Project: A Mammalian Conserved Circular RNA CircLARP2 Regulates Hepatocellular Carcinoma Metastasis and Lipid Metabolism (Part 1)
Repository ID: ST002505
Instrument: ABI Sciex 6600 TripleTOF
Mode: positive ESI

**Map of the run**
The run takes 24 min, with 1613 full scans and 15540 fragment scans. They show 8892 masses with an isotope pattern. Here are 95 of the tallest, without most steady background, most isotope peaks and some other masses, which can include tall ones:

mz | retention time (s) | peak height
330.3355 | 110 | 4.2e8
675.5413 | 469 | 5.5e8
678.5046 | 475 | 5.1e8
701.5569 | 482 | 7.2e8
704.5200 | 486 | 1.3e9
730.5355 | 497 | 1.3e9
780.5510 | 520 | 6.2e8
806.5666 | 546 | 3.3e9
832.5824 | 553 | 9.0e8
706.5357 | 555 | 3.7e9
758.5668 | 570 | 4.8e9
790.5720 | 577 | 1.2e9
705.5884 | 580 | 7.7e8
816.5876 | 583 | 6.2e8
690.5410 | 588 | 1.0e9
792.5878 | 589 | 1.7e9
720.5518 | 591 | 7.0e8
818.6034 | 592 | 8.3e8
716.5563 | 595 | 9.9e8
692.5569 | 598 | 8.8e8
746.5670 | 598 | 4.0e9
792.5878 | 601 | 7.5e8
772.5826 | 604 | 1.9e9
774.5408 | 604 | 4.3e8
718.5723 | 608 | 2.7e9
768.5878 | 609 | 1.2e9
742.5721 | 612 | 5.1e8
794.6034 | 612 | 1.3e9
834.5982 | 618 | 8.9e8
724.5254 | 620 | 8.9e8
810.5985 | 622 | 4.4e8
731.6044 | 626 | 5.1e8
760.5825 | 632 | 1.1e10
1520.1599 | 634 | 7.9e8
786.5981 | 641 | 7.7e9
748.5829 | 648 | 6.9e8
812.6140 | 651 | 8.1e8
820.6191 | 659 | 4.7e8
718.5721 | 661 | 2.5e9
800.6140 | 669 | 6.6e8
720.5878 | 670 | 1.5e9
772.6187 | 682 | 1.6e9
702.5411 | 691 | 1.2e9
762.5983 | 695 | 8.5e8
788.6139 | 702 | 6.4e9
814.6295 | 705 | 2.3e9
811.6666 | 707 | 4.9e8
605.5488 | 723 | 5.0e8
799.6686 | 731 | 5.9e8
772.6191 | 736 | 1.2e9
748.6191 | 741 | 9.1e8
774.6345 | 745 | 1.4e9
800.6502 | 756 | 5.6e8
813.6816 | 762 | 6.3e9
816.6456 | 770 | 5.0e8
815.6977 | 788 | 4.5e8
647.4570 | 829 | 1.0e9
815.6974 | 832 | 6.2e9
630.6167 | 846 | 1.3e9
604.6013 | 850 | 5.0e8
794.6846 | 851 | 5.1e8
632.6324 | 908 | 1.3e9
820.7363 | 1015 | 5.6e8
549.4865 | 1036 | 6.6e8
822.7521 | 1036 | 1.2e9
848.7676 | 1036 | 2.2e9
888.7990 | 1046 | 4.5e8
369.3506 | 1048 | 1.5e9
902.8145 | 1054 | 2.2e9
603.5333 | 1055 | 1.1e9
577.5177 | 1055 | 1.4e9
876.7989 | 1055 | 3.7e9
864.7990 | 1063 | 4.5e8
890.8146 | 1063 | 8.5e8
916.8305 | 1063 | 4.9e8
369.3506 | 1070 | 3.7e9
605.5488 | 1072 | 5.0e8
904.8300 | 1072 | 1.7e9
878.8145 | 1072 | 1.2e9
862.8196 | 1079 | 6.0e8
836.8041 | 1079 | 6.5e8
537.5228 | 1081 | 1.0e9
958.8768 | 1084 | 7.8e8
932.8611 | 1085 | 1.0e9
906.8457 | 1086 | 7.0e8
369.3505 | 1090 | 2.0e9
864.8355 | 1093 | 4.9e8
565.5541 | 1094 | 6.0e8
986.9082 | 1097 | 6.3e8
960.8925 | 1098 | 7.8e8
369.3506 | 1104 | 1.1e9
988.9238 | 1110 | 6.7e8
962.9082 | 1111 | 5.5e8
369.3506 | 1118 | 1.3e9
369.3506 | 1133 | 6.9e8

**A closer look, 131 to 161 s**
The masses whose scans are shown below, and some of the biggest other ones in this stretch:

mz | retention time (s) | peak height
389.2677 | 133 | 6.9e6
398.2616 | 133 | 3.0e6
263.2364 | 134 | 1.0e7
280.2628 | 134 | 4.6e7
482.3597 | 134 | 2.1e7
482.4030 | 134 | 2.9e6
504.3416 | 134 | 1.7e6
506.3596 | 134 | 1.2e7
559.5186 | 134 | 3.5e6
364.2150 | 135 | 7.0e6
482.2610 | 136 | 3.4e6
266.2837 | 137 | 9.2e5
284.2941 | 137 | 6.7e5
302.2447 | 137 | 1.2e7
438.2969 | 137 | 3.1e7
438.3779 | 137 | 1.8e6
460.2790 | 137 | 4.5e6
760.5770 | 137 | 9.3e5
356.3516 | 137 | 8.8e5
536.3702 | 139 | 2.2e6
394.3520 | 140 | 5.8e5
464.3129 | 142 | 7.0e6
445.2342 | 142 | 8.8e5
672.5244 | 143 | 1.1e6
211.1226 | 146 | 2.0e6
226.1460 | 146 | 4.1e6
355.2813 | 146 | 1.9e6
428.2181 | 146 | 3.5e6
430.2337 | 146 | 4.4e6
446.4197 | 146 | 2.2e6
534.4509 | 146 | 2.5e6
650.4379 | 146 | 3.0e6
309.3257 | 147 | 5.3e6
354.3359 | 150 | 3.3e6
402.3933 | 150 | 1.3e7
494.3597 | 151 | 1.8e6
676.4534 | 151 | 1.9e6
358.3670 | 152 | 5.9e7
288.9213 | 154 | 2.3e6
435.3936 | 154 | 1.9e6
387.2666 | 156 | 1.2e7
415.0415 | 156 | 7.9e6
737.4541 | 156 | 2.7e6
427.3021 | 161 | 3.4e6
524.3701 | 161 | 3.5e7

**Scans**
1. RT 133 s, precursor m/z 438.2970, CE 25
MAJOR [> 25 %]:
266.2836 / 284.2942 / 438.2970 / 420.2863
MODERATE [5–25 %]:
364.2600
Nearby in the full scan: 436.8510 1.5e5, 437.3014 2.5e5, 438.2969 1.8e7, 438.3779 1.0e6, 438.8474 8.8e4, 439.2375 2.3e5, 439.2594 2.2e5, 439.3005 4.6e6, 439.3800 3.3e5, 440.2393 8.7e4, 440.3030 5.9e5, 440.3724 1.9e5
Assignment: C21H44NO6P, seen as [M+H]+: LPE O-16:1. Double-bond position and branching are not determined. Belongs to ether lysophosphatidylethanolamine.
Annotated peaks: 266.2836 = C18H36N+; 284.2942 = C18H38NO+; 364.2600 = C18H39NO4P+ (C3H6O2 lost); 420.2863 = C21H43NO5P+ (H2O lost); 438.2970 = C21H45NO6P+ precursor

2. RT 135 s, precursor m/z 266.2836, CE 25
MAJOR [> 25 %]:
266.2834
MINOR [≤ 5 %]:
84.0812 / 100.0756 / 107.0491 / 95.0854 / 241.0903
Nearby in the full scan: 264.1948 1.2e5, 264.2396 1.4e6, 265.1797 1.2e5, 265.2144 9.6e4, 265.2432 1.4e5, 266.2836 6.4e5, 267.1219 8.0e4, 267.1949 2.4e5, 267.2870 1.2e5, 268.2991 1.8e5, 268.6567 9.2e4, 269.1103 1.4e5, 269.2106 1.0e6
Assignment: Comes out with scan 1, whose fragments include this mass, so it may be a piece broken off in the ion source. Going by this scan only: Ion formula C18H36N+; adduct and structure open. Possibly formed in the source. (p = 0.98).
Annotated peaks: 84.0812 = C5H10N+; 95.0854 = C7H11+; 266.2834 = C18H36N+ precursor

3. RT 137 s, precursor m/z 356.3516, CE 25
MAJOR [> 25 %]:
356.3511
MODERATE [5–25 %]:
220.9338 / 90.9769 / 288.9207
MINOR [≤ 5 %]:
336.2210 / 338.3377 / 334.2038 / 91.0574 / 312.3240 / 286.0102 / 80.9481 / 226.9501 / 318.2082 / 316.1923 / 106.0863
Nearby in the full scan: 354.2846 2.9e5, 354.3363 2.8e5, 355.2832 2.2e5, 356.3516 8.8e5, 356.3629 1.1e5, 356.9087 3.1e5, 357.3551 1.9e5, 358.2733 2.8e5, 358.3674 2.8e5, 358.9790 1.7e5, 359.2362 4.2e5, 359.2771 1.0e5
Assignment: Best ion formula, uncertain: C22H46NO2+.

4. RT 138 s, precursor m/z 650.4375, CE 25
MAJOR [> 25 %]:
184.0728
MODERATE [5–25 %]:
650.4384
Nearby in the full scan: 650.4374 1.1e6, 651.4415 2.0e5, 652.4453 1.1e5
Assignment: A weak lead: PC 25:1;O, C33H65NO9P, [M]+. (p = 0.67).
Annotated peaks: 184.0728 = C5H15NO4P+; 650.4384 = C33H65NO9P+ precursor

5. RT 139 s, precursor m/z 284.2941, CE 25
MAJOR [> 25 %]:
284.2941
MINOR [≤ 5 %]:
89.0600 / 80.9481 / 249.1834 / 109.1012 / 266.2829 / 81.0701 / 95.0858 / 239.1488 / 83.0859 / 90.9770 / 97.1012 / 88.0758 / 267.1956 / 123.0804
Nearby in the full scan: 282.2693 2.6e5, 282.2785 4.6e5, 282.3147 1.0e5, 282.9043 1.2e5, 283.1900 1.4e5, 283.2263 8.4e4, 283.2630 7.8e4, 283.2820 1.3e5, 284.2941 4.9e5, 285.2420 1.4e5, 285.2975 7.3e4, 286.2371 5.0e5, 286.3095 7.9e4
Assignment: Appears at about the same time as scan 1, which has this ion among its fragments, so it may be a piece formed before the scan. Without that clue: Ion formula C18H38NO+; adduct and structure open. Possibly formed in the source.

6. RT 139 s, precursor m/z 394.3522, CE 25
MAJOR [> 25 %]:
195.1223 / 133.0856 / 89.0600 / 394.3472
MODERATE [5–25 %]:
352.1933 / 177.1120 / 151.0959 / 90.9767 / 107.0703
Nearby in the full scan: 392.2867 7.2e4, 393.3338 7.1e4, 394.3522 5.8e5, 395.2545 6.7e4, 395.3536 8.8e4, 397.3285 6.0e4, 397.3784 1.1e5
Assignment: Likely formula C21H44O5 ([M+NH4]+, ion C21H48NO5+). (p = 0.96). Likely class: Organooxygen compounds.
Annotated peaks: 107.0703 = C4H11O3+; 151.0959 = C6H15O4+; 195.1223 = C8H19O5+
Chance of each structure for C21H44O5 [M+NH4]+: 2-[2-[2-(2-tridecoxyethoxy)ethoxy]ethoxy]ethanol, CCCCCCCCCCCCCOCCOCCOCCOCCO 13%; 2-[2-[2-(2-tridecan-7-yloxyethoxy)ethoxy]ethoxy]ethanol, CCCCCCC(CCCCCC)OCCOCCOCCOCCO 6%; CCCCCCCCCCCC(C)OCCOCCOCCOCCO (in silico) 4%; none of these 77%

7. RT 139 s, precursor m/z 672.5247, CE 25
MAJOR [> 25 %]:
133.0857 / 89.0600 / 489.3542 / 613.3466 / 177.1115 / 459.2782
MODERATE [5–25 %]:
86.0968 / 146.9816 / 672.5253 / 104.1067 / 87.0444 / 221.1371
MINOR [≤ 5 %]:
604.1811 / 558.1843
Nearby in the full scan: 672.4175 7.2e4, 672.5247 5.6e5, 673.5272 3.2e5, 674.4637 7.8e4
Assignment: Likely formula C34H70O11 ([M+NH4]+, ion C34H74NO11+). (p = 0.85). Likely class: Organooxygen compounds.
Annotated peaks: 87.0444 = C4H7O2+; 89.0600 = C4H9O2+; 133.0857 = C6H13O3+; 177.1115 = C8H17O4+; 672.5253 = C34H74NO11+ precursor
Chance of each structure for C34H70O11 [M+NH4]+: CCCCCCCCCCCCCCOCCOCCOCCOCCOCCOCCOCCOCCOCCOCCO 44%; none of these 56%

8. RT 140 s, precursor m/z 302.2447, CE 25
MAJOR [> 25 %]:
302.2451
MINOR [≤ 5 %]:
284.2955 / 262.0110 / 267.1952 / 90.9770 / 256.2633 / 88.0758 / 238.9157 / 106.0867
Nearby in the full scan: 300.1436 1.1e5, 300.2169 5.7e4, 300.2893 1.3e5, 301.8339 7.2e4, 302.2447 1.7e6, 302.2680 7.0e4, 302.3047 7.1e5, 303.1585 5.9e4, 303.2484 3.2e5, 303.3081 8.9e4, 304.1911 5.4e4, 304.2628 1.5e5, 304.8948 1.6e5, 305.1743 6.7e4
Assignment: Ion formula C18H33NNaO+; adduct and structure open. This ion alone may not settle the call.

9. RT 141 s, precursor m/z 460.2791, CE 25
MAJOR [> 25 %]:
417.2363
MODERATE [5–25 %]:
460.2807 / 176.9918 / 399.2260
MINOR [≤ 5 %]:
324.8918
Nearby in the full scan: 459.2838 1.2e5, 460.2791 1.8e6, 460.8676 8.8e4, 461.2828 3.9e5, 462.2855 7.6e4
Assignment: Comes out with scan 1, and together they fit one molecule, C21H44NO6P, as [M+H]+ there and [M+Na]+ here. That would make the ion C21H44NNaO6P+.

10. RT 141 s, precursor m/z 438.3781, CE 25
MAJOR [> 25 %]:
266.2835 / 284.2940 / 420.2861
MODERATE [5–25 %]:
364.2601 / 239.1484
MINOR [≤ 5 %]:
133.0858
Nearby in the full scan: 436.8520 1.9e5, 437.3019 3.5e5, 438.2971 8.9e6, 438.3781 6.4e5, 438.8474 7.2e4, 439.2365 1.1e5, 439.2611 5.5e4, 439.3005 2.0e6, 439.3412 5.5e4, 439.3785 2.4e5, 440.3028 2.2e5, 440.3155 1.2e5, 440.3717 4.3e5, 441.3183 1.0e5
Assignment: Best ion formula, uncertain: C23H52NO6+. The call may need more than this one scan. The spectrum may be mixed.

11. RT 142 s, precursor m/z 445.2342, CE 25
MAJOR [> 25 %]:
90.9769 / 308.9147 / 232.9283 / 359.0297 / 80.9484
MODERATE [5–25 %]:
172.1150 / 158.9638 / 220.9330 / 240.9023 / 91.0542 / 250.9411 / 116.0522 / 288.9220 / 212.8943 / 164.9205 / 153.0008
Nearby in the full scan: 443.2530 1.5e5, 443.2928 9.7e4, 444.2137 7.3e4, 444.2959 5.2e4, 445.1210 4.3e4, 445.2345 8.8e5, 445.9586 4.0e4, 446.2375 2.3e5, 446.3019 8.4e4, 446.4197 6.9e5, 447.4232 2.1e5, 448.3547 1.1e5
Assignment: Ion formula C24H38KO5+; adduct and structure open. This ion alone may not settle the call. Much of the strong signal is not assigned to this ion.

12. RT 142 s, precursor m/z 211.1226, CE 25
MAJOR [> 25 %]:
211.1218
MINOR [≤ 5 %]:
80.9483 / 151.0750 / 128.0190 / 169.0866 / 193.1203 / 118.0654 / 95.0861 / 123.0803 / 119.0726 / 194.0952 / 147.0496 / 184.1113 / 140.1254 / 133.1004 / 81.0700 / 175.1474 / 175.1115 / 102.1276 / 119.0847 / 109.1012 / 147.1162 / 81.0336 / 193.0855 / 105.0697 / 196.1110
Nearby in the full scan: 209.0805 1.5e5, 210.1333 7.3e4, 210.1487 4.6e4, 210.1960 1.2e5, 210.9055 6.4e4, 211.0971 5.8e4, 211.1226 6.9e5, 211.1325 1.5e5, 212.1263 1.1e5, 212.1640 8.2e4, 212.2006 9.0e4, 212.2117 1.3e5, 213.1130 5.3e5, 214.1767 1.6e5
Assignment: Best ion formula, uncertain: C14H15N2+.

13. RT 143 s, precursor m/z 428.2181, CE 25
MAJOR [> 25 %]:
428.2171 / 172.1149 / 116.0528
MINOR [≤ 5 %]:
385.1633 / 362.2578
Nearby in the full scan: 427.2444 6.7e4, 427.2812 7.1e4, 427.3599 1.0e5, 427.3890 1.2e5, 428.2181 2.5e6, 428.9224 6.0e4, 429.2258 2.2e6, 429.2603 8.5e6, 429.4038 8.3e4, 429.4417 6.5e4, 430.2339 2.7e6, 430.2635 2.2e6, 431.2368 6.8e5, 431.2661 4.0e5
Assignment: Formula candidates: C24H34N3S2+, score 0.40. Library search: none.

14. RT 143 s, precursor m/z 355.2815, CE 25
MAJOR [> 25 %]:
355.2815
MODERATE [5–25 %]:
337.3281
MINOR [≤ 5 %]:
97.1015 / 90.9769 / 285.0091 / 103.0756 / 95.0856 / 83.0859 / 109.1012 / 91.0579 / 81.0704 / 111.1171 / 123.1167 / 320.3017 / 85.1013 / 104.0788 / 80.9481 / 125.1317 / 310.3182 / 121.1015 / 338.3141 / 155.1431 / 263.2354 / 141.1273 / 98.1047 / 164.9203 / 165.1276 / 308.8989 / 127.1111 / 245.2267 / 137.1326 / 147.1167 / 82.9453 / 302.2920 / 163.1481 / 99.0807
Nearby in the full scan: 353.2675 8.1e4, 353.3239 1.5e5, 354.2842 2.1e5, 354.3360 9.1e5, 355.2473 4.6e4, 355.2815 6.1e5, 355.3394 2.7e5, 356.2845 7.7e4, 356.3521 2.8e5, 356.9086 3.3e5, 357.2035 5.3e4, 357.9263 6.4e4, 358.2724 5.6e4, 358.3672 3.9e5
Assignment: By mass alone: 155.1431 C10H19O+, 147.1167 C11H15+, 141.1273 C9H17O+, 137.1326 C10H17+, 123.1167 C9H15+, 121.1015 C9H13+, 111.1171 C8H15+, 109.1012 C8H13+, 103.0756 C5H11O2+, 99.0807 C6H11O+, 97.1015 C7H13+, 95.0856 C7H11+, 85.1013 C6H13+, 83.0859 C6H11+, 81.0704 C6H9+. No formula scored well. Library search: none.

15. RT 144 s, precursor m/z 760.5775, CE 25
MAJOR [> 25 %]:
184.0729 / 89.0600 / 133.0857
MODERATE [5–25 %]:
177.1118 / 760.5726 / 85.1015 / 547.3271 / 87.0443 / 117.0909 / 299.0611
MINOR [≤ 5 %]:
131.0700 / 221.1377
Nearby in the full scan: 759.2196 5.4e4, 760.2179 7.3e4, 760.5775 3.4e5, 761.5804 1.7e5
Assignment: By mass alone: 133.0857 C6H13O3+, 117.0909 C6H13O2+, 89.0600 C4H9O2+, 87.0443 C4H7O2+, 85.1015 C6H13+. No formula scored well. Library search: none.

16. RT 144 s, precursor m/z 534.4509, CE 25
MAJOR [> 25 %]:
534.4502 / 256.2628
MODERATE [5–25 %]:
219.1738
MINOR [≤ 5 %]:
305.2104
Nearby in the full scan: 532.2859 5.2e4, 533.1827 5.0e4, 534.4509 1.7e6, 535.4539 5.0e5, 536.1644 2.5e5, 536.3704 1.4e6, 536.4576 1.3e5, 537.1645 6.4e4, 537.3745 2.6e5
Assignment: Best ion formula, uncertain: C33H60NO4+. (p = 0.52).
Annotated peaks: 219.1738 = C15H23O+; 256.2628 = C16H34NO+; 305.2104 = C19H29O3+; 534.4502 = C33H60NO4+ precursor

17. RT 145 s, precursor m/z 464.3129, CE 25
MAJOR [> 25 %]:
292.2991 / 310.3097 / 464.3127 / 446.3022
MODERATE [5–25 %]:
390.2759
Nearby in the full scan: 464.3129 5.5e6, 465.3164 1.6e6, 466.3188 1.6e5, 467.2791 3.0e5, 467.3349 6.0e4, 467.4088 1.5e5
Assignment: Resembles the [M+H]+ spectrum of LPE O-16:1 (m/z 438.2979); the precursor differs by +C2H2. Formula C23H46NO6P, [M+H]+. Suggests C2H2 more (two carbons and a double bond).
Annotated peaks: 292.2991 = C20H38N+; 310.3097 = C20H40NO+; 390.2759 = C20H41NO4P+ (C3H6O2 lost); 446.3022 = C23H45NO5P+ (H2O lost); 464.3127 = C23H47NO6P+ precursor

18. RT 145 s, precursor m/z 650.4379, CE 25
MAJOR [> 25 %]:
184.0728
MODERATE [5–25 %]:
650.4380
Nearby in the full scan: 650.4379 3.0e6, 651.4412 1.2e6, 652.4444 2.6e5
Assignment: Ion formula C33H65NO9P+; adduct and structure open. (p = 1.00). Likely class: Glycerophospholipids.
Annotated peaks: 184.0728 = C5H15NO4P+; 650.4380 = C33H65NO9P+ precursor

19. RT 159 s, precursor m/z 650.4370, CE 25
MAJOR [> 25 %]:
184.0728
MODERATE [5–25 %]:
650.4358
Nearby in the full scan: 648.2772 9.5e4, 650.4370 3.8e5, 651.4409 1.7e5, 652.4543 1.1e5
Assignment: Probably PC 25:1;O, C33H64NO9P, as [M+H]+. (p = 0.73).
Annotated peaks: 184.0728 = C5H15NO4P+; 650.4358 = C33H65NO9P+ precursor

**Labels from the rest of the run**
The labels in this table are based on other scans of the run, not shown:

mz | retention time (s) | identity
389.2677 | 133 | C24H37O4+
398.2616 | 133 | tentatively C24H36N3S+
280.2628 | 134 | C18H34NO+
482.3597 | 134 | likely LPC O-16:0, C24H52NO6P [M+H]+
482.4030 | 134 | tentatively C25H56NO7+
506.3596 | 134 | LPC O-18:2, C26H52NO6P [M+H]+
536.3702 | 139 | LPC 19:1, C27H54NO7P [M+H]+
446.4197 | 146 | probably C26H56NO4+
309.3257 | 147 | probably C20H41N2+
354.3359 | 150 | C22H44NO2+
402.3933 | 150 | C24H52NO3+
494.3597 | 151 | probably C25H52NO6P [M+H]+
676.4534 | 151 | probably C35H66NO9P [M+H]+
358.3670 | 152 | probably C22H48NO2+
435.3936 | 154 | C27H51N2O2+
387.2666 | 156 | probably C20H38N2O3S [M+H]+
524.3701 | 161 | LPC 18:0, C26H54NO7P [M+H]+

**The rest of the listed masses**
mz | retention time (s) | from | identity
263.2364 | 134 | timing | probably [M+H-NH3]+ of the molecule that gives 280.2628 (C18H33NO)
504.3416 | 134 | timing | probably [M+Na]+ of the molecule that gives 482.3597 (likely LPC O-16:0)
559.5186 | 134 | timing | probably [2M+H]+ of the molecule that gives 280.2628 (C18H33NO)
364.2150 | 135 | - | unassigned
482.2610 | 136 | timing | probably [M+2Na-H]+ of the molecule that gives 438.2969 (putatively LPE O-16:1)
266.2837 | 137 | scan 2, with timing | C18H36N+, probably an in-source fragment of the molecule that gives 438.2969 (putatively LPE O-16:1)
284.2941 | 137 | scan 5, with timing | C18H38NO+, probably an in-source fragment of the molecule that gives 438.2969 (putatively LPE O-16:1)
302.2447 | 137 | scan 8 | probably C18H33NNaO+
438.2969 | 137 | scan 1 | putatively LPE O-16:1, C21H44NO6P [M+H]+
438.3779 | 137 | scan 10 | tentatively C23H52NO6+ (the spectrum may be mixed)
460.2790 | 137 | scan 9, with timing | probably [M+Na]+ of the molecule that gives 438.2969 (putatively LPE O-16:1)
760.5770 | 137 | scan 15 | unassigned
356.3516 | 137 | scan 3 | tentatively C22H46NO2+
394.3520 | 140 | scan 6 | probably C21H44O5 [M+NH4]+
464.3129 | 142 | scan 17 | probably C23H46NO6P [M+H]+
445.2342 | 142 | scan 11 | probably C24H38KO5+ (the spectrum may be mixed)
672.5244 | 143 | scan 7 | probably C34H70O11 [M+NH4]+
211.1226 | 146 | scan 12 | tentatively C14H15N2+
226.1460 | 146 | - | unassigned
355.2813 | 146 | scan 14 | unassigned
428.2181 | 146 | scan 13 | unassigned
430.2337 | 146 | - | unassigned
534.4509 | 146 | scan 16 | tentatively C33H60NO4+
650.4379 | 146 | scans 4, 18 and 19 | likely PC 25:1;O, C33H64NO9P [M+H]+
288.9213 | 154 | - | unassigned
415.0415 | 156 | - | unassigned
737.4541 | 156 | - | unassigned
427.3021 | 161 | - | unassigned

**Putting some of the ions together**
- At 134 s, 2 masses probably come from one molecule, likely LPC O-16:0 (C24H52NO6P): 482.3597 [M+H]+ and 504.3416 [M+Na]+.
- At 134 s, 3 masses probably come from one molecule, C18H33NO: 280.2628 [M+H]+, 559.5186 [2M+H]+ and 263.2364 [M+H-NH3]+.
- At 137 s, 5 masses probably come from one molecule, putatively LPE O-16:1 (C21H44NO6P): 438.2969 [M+H]+, 460.2790 [M+Na]+, 482.2610 [M+2Na-H]+, 266.2837 fragment and 284.2941 fragment.